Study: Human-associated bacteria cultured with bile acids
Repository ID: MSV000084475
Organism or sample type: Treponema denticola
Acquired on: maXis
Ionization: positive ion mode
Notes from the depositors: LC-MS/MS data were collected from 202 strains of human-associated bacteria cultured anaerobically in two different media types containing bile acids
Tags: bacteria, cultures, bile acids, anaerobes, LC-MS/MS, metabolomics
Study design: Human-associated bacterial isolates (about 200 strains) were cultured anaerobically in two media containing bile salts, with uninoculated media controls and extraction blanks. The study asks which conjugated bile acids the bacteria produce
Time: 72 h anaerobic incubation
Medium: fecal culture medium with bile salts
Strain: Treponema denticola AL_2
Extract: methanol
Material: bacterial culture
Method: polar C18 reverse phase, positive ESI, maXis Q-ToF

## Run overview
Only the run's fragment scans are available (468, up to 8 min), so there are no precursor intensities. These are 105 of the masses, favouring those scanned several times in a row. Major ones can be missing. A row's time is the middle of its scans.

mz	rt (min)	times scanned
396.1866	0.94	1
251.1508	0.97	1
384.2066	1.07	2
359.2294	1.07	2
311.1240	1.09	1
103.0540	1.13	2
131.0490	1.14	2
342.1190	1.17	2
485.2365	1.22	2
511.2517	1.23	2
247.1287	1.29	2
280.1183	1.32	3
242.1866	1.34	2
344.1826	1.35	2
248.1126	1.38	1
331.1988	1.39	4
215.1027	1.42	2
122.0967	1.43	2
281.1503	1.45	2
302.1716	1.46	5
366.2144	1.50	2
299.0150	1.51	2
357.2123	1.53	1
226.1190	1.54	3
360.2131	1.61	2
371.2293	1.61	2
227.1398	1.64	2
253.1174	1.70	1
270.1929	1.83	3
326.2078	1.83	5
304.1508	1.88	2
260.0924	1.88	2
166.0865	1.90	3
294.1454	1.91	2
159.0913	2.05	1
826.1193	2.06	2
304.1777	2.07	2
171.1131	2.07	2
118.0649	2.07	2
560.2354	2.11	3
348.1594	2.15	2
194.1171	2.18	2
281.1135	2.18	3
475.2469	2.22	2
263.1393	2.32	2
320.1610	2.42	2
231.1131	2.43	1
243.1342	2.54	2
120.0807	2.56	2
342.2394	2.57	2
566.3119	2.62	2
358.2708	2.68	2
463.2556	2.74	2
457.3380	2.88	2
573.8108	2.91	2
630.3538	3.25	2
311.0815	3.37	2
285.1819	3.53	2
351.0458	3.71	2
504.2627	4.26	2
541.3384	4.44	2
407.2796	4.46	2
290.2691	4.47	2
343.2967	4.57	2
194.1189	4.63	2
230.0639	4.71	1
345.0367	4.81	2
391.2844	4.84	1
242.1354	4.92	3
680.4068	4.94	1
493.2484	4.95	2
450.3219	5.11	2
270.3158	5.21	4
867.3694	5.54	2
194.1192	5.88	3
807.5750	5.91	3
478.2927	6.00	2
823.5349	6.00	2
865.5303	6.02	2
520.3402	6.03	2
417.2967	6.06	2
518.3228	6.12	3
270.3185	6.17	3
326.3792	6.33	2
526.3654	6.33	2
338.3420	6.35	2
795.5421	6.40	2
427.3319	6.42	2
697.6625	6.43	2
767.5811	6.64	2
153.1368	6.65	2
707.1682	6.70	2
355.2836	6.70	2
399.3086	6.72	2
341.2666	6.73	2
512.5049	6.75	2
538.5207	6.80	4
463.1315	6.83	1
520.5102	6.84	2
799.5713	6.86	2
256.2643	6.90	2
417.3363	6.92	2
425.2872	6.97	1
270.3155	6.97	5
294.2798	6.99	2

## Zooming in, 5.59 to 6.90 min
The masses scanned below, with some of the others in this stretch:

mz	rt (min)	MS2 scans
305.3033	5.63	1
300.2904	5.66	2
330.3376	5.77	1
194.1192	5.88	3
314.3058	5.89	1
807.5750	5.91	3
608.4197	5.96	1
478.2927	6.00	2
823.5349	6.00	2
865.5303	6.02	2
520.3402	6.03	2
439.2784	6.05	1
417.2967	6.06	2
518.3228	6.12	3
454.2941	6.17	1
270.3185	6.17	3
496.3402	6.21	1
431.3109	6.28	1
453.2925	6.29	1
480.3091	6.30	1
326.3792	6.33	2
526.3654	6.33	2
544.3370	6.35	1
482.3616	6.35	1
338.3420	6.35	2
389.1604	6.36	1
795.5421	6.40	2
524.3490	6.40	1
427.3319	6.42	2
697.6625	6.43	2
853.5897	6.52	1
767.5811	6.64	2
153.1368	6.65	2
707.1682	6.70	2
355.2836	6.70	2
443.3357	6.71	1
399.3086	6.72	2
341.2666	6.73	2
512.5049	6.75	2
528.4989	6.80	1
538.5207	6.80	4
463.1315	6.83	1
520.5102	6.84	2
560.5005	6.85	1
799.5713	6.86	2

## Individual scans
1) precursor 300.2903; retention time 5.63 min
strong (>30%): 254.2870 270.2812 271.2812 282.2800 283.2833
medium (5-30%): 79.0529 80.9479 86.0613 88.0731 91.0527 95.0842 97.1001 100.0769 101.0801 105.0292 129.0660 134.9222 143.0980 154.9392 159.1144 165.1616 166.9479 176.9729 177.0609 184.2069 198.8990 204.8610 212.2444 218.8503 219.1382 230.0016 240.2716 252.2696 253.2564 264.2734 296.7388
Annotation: Composition C18H38NO2+; not identified further.

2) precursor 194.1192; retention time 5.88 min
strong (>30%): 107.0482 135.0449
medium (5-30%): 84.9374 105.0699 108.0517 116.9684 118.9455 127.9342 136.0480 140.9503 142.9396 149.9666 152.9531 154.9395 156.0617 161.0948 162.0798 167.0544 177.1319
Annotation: Mass differences fit C3H9N to 135.0449. Fragments with one fitting formula: 105.0699 C8H9+.

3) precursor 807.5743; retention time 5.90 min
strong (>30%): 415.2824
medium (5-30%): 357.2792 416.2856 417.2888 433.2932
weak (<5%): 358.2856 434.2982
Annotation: Composition C48H80NaO8+; not identified further. Likely class: Steroids and steroid derivatives.
Peak assignments: m/z 357.2792 C24H37O2+

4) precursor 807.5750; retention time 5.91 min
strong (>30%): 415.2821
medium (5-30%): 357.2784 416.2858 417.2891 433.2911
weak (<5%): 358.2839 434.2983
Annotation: Composition C48H80NaO8+; not identified further. Likely class: Steroids and steroid derivatives.
Peak assignments: m/z 433.2911 C24H42NaO5+; m/z 357.2784 C24H37O2+

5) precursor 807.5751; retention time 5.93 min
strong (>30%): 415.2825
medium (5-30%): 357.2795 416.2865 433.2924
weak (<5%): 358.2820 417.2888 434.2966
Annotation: Composition C48H80NaO8+; not identified further. Likely class: Steroids and steroid derivatives.
Peak assignments: m/z 357.2795 C24H37O2+

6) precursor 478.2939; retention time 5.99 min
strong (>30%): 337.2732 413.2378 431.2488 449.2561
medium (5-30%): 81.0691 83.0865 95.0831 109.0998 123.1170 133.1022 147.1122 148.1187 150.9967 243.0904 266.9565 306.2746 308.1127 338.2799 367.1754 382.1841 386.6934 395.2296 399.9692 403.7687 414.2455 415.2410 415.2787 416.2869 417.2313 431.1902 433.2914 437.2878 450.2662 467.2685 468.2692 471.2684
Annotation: Best ion formula, uncertain: C23H45NO7P+.

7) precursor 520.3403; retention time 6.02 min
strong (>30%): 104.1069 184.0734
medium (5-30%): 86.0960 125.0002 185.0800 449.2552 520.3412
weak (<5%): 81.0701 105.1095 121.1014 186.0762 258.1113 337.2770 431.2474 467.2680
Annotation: Fragments are those of a lysophosphatidylcholine. Mass fits LPC 18:2, C26H50NO7P, as [M+H]+. Double-bond position and branching are not determined.
Peak assignments: m/z 520.3412 precursor; m/z 185.0800 C9H13O4+; m/z 184.0734 C5H15NO4P+; m/z 125.0002 C2H6O4P+; m/z 104.1069 C5H14NO+; m/z 86.0960 C5H12N+

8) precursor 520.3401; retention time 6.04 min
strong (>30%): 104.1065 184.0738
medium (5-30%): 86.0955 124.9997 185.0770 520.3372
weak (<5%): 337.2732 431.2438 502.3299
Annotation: LPC 18:2, C26H50NO7P, [M+H]+; lysophosphatidylcholine by its class-specific fragments.
Peak assignments: m/z 520.3372 precursor; m/z 184.0738 C5H15NO4P+; m/z 124.9997 C2H6O4P+; m/z 104.1065 C5H14NO+; m/z 86.0955 C5H12N+

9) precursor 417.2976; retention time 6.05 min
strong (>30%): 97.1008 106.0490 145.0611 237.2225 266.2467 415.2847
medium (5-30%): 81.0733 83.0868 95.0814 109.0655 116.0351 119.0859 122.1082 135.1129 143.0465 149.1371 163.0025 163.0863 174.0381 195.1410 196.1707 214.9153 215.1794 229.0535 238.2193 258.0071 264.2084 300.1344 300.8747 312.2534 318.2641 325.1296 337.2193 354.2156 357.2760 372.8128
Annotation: Ion C21H41N2O6+, likely [M+H]+ of C21H40N2O6; structure open. A better scan would help confirm this.
Peak assignments: m/z 357.2760 C19H37N2O4+ (C2H4O2 lost); m/z 318.2641 C17H36NO4+ (C4H5NO2 lost); m/z 312.2534 C18H34NO3+; m/z 266.2467 C17H32NO+; m/z 264.2084 C17H28O2+•; m/z 215.1794 C16H23+; m/z 163.0863 C9H11N2O+; m/z 145.0611 C5H9N2O3+; m/z 135.1129 C5H15N2O2+; m/z 119.0859 C9H11+; m/z 109.0655 C7H9O+; m/z 106.0490 C3H8NO3+; m/z 97.1008 C7H13+

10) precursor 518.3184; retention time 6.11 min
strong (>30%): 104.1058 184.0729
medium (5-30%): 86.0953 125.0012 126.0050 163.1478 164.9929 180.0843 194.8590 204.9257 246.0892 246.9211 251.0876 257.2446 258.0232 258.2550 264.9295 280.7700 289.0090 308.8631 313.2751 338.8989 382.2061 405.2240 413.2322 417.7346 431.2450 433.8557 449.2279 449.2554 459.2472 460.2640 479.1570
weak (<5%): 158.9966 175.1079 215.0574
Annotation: Best ion formula, uncertain: C24H50NNaO7P+. Likely class: Glycerophospholipids. A better scan would help confirm this.
Peak assignments: m/z 459.2472 C21H41NaO7P+ (C3H9N lost); m/z 164.9929 C2H7NaO5P+; m/z 163.1478 C12H19+; m/z 104.1058 C5H14NO+; m/z 86.0953 C5H12N+

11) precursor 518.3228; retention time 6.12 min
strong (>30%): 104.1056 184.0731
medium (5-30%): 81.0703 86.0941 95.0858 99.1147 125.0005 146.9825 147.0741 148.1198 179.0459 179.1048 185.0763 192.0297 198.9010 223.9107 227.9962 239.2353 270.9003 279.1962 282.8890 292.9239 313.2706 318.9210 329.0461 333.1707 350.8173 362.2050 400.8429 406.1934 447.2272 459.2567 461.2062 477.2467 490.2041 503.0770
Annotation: Tentatively the lipid LPC 18:3 (C26H48NO7P, [M+H]+).
Peak assignments: m/z 279.1962 C17H27O3+; m/z 239.2353 C16H31O+; m/z 192.0297 C9H6NO4+; m/z 184.0731 C5H15NO4P+; m/z 179.0459 C6H12O4P+; m/z 125.0005 C2H6O4P+; m/z 95.0858 C7H11+; m/z 81.0703 C6H9+

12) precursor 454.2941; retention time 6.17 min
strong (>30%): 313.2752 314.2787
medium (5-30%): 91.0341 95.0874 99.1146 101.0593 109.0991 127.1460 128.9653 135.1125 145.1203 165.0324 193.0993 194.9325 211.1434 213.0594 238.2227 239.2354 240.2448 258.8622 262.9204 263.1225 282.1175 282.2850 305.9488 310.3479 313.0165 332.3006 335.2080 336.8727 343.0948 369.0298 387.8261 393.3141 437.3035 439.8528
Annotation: LPE 16:0, C21H44NO7P, [M+H]+; lysophosphatidylethanolamine by its class-specific fragments.
Peak assignments: m/z 239.2354 C16H31O+; m/z 193.0993 C8H18O3P+; m/z 101.0593 C5H9O2+

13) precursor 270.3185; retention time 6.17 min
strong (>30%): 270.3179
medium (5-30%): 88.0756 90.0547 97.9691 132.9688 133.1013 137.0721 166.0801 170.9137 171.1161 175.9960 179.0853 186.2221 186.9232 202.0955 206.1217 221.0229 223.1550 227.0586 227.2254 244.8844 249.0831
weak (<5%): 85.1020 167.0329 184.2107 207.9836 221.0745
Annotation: Unassigned.

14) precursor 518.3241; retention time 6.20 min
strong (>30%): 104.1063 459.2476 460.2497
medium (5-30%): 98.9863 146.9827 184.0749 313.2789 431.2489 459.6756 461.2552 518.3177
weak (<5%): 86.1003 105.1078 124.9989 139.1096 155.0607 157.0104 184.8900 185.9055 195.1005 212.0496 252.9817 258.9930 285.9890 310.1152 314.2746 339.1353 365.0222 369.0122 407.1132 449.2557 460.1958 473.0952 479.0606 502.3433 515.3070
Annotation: Probably LPC 16:0, C24H50NO7P, as [M+Na]+. A better scan would help confirm this.
Peak assignments: m/z 518.3177 precursor; m/z 459.2476 C21H41NaO7P+ (C3H9N lost); m/z 184.0749 C12H10NO+; m/z 104.1063 C5H14NO+

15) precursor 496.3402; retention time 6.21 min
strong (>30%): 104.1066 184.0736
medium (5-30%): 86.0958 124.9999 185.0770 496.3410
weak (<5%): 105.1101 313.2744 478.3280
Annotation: lysophosphatidylcholine; LPC 16:0; C24H50NO7P; [M+H]+. The spectrum gives chain length, not branching or attachment site.
Peak assignments: m/z 496.3410 precursor; m/z 313.2744 C19H37O3+; m/z 184.0736 C5H15NO4P+; m/z 124.9999 C2H6O4P+; m/z 104.1066 C5H14NO+; m/z 86.0958 C5H12N+

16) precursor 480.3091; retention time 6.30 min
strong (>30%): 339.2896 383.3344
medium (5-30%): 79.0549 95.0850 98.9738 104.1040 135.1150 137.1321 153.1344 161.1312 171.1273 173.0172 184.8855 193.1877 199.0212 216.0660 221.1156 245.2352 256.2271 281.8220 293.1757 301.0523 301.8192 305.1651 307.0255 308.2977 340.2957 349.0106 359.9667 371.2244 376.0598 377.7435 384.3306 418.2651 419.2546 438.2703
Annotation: LPE 18:1, C23H46NO7P, [M+H]+; lysophosphatidylethanolamine by its class-specific fragments. Double-bond position and branching are not determined.
Peak assignments: m/z 419.2546 C21H40O6P+ (C2H7NO lost); m/z 339.2896 C21H39O3+; m/z 256.2271 C15H30NO2+; m/z 221.1156 C13H17O3+; m/z 161.1312 C12H17+; m/z 137.1321 C10H17+; m/z 95.0850 C7H11+; m/z 79.0549 C6H7+

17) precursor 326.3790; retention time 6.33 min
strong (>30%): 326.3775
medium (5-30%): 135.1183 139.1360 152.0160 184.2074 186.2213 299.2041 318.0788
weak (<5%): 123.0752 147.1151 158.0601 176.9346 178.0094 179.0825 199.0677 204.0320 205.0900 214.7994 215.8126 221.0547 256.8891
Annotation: [M]+ of C22H48N; a weak lead is Didecyl-dimethylammonium, CCCCCCCCCC[N+](C)(C)CCCCCCCCCC or something close to it.

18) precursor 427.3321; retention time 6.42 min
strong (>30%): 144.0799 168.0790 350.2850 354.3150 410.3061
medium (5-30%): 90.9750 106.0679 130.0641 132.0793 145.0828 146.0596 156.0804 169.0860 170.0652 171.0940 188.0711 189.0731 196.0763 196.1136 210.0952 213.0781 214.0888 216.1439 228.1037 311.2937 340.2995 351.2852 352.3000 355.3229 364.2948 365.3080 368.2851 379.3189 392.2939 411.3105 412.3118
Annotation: Composition C27H43N2O2+; not identified further.
Peak assignments: m/z 410.3061 C27H40NO2+ (NH3 lost); m/z 392.2939 C27H38NO+ (H2O + NH3 lost); m/z 355.3229 C25H41N+•; m/z 354.3150 C25H40N+ (C2H3NO2 lost); m/z 352.3000 C25H38N+ (C2H5NO2 lost); m/z 350.2850 C25H36N+ (C2H7NO2 lost); m/z 340.2995 C24H38N+ (C3H5NO2 lost); m/z 311.2937 C20H39O2+; m/z 196.0763 C13H10NO+; m/z 188.0711 C11H10NO2+; m/z 156.0804 C11H10N+; m/z 146.0596 C9H8NO+; m/z 144.0799 C10H10N+; m/z 130.0641 C9H8N+

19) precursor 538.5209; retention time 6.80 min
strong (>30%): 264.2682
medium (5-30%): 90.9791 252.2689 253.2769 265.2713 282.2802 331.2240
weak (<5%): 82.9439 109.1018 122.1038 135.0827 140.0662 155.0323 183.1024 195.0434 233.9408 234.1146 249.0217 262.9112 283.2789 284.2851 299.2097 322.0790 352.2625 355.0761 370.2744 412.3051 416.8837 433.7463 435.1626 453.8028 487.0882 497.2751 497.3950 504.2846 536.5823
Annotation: ceramide; Cer 18:1;O2/16:0; C34H67NO3; [M+H]+. Double-bond positions are not determined.
Peak assignments: m/z 282.2802 C18H36NO+; m/z 264.2682 C18H34N+; m/z 252.2689 C17H34N+

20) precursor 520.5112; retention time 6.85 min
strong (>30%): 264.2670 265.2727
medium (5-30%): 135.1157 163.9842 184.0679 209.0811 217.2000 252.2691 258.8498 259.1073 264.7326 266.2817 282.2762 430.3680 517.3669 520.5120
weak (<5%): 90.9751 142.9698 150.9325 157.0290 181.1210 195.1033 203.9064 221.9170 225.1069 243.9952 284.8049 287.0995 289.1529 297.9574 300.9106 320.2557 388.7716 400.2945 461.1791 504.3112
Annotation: Level 3: Cer 18:1;O2/16:0 | C34H67NO3 | [M+H-H2O]+. Double-bond positions are not determined.
Peak assignments: m/z 520.5120 precursor; m/z 264.2670 C18H34N+; m/z 252.2691 C17H34N+; m/z 135.1157 C10H15+

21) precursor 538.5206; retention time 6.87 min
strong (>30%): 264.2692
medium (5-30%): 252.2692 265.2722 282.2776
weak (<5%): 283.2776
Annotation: Cer 18:1;O2/16:0, C34H67NO3, [M+H]+; ceramide by its class-specific fragments.
Peak assignments: m/z 282.2776 C18H36NO+; m/z 264.2692 C18H34N+; m/z 252.2692 C17H34N+

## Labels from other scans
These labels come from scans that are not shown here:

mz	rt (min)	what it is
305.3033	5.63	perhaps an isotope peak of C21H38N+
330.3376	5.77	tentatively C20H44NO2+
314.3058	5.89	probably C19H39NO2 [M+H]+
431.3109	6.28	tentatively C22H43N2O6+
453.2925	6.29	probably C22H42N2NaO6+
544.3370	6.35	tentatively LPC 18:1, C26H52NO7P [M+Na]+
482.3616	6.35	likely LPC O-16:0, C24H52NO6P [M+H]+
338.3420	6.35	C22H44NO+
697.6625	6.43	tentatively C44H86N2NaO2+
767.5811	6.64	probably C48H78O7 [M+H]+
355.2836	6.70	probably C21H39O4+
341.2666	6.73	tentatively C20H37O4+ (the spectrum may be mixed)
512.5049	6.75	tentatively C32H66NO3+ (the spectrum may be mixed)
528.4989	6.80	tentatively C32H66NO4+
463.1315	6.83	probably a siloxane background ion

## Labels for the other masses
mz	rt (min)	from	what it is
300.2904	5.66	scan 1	probably C18H38NO2+
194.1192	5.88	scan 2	unknown
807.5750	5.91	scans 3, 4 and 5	C48H80NaO8+
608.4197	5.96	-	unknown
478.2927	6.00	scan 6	tentatively C23H45NO7P+
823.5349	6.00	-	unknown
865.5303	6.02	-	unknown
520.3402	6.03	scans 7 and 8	LPC 18:2, C26H50NO7P [M+H]+
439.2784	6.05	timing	probably [M+Na]+ of the molecule that gives 417.2967 (C21H40N2O6)
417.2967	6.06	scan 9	probably C21H40N2O6 [M+H]+
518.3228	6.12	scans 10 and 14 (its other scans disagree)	likely LPC 16:0, C24H50NO7P [M+Na]+
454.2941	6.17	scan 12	LPE 16:0, C21H44NO7P [M+H]+
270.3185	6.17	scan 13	unknown
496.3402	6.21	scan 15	LPC 16:0, C24H50NO7P [M+H]+
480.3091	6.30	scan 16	LPE 18:1, C23H46NO7P [M+H]+
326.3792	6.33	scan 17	tentatively Didecyl-dimethylammonium or an isomer, C22H48N [M]+, usually a lab contaminant
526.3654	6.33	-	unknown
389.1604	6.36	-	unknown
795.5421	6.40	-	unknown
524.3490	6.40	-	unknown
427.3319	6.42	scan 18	C27H43N2O2+
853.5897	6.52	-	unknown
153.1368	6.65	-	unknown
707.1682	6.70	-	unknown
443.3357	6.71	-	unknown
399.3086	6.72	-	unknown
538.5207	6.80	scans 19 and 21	Cer 18:1;O2/16:0, C34H67NO3 [M+H]+
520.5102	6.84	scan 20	Cer 18:1;O2/16:0, C34H67NO3 [M+H-H2O]+
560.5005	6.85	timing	probably [M+Na]+ of the molecule that gives 538.5207 (Cer 18:1;O2/16:0)
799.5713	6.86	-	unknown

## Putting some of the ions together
- At 6.06 min, 2 masses probably come from one molecule, C21H40N2O6: 417.2967 [M+H]+ and 439.2784 [M+Na]+.
- At 6.80 min, 2 masses probably come from one molecule, Cer 18:1;O2/16:0 (C34H67NO3): 538.5207 [M+H]+ and 560.5005 [M+Na]+.